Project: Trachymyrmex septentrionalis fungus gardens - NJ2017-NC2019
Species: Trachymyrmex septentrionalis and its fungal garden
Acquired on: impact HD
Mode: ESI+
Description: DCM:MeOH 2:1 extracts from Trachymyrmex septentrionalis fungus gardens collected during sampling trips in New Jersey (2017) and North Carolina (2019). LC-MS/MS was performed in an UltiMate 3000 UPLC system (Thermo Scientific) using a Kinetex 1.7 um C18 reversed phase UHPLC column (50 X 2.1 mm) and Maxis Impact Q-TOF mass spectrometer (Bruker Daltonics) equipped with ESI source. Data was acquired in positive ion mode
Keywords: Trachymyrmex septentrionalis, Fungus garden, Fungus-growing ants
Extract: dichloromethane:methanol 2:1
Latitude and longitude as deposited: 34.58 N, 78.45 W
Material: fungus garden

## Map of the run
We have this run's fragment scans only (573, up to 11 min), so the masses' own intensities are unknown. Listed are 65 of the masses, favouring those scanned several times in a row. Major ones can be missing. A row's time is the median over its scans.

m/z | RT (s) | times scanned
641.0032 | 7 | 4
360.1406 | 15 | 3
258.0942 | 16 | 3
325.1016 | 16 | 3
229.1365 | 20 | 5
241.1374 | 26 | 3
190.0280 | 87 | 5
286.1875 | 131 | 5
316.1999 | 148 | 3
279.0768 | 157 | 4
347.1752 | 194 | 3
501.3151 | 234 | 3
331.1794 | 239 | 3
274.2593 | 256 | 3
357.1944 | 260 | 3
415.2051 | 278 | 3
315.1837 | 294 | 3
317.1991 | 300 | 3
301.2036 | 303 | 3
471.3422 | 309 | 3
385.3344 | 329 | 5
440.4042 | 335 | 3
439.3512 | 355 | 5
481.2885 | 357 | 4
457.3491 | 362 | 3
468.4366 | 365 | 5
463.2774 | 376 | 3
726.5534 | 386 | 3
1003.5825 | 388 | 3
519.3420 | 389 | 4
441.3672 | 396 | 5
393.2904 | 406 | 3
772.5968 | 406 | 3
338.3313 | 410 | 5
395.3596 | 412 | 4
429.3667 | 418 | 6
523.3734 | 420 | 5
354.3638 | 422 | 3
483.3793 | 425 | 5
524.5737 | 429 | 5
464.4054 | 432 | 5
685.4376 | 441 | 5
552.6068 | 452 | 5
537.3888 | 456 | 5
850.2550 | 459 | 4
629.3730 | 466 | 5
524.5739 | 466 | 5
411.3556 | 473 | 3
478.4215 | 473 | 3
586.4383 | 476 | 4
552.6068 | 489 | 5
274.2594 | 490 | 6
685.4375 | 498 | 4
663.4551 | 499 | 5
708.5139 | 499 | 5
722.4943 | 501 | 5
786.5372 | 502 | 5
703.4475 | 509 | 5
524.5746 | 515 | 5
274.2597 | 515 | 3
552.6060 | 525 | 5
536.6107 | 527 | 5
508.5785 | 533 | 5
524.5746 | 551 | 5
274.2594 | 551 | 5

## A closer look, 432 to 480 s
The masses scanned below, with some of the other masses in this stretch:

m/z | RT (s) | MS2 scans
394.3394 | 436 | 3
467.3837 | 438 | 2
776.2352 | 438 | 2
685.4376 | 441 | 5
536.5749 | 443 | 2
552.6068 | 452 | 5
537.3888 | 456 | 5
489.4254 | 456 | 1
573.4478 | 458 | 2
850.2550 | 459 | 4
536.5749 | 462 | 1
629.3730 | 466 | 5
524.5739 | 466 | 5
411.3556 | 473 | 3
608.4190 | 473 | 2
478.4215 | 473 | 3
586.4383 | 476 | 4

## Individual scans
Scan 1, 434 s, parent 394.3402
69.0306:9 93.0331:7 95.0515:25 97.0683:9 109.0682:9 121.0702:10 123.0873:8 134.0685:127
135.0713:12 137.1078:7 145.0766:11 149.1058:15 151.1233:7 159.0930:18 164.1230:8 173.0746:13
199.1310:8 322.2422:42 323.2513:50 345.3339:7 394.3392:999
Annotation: Small ions: 151.1233 C9H15N2+, 137.1078 C8H13N2+, 93.0331 C6H5O+.

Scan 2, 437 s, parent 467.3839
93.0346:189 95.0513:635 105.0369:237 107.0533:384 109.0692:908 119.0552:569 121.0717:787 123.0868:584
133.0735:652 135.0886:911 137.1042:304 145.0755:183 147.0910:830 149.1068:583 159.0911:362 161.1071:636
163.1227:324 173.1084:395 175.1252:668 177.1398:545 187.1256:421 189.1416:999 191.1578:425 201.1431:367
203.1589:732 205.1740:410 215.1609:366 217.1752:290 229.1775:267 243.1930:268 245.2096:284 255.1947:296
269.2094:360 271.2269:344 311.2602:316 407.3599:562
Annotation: Small ions: 163.1227 C10H15N2+, 161.1071 C10H13N2+.

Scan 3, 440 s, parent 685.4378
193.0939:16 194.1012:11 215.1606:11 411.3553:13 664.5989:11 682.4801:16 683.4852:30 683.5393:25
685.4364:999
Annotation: Best ion formula, uncertain: C42H63NaO4P+. Another ion of the same compound would help confirm this.

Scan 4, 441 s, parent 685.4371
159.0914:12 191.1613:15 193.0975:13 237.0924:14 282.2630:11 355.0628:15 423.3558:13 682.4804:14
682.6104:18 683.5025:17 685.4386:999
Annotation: Ion formula C42H63NaO4P+; adduct and structure open. Another ion of the same compound would help confirm this.

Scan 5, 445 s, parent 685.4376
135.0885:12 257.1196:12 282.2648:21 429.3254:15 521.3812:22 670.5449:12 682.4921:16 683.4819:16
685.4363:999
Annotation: Ion formula C42H63NaO4P+; adduct and structure open. Another ion of the same compound would help confirm this.

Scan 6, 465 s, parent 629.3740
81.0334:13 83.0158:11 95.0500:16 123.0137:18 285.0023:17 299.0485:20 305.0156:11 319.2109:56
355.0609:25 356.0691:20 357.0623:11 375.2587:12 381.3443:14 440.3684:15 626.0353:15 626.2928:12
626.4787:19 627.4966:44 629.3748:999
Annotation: Best ion formula, uncertain: C38H55NaO4P+. Another ion of the same compound would help confirm this.

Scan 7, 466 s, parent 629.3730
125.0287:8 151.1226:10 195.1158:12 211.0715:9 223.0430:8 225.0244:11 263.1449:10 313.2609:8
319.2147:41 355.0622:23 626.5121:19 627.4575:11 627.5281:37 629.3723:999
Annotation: Best ion formula, uncertain: C38H55NaO4P+. Another ion of the same compound would help confirm this.

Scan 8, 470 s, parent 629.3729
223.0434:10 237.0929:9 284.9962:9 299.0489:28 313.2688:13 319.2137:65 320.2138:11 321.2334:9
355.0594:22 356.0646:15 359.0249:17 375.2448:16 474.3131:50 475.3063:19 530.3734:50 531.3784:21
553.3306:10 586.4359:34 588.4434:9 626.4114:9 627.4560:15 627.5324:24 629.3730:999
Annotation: Best ion formula, uncertain: C38H55NaO4P+. Another ion of the same compound would help confirm this.

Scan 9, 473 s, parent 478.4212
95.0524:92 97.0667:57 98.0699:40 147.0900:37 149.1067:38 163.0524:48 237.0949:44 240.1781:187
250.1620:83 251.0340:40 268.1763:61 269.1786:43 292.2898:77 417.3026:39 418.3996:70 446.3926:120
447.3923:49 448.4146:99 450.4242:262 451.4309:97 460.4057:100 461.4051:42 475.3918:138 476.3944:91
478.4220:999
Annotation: Precursor loses CO to 450.4242, C2H4O2 to 418.3996.

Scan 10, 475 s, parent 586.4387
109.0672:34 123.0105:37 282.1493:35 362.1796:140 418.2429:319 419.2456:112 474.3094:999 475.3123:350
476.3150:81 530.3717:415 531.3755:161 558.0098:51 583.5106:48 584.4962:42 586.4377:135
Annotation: Best ion formula, uncertain: C36H61NO3P+. This scan alone may not settle the call.

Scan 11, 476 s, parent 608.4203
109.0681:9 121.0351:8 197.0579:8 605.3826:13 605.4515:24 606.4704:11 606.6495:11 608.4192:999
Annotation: Best ion formula, uncertain: C36H60NNaO3P+. Another ion of the same compound would help confirm this.

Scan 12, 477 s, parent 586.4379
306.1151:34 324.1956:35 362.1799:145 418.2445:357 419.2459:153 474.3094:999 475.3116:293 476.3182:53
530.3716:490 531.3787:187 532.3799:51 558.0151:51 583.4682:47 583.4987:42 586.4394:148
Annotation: Best ion formula, uncertain: C36H61NO3P+. This scan alone may not settle the call.

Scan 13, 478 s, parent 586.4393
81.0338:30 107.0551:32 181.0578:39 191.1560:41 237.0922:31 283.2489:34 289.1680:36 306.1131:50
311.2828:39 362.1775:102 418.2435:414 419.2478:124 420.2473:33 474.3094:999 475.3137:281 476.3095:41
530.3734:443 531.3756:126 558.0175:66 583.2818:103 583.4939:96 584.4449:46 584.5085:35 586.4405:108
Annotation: Best ion formula, uncertain: C36H61NO3P+. This scan alone may not settle the call.

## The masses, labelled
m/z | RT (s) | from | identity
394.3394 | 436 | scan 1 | no label
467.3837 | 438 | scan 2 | no label
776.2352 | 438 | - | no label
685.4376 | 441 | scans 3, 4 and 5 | tentatively C42H63NaO4P+
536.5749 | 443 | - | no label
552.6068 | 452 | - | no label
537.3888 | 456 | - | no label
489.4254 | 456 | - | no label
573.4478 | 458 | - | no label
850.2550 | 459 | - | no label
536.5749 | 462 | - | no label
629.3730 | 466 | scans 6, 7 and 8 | tentatively C38H55NaO4P+
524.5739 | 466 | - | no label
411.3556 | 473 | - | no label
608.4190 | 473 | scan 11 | tentatively C36H60NNaO3P+
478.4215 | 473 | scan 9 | no label
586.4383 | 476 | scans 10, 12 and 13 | tentatively C36H61NO3P+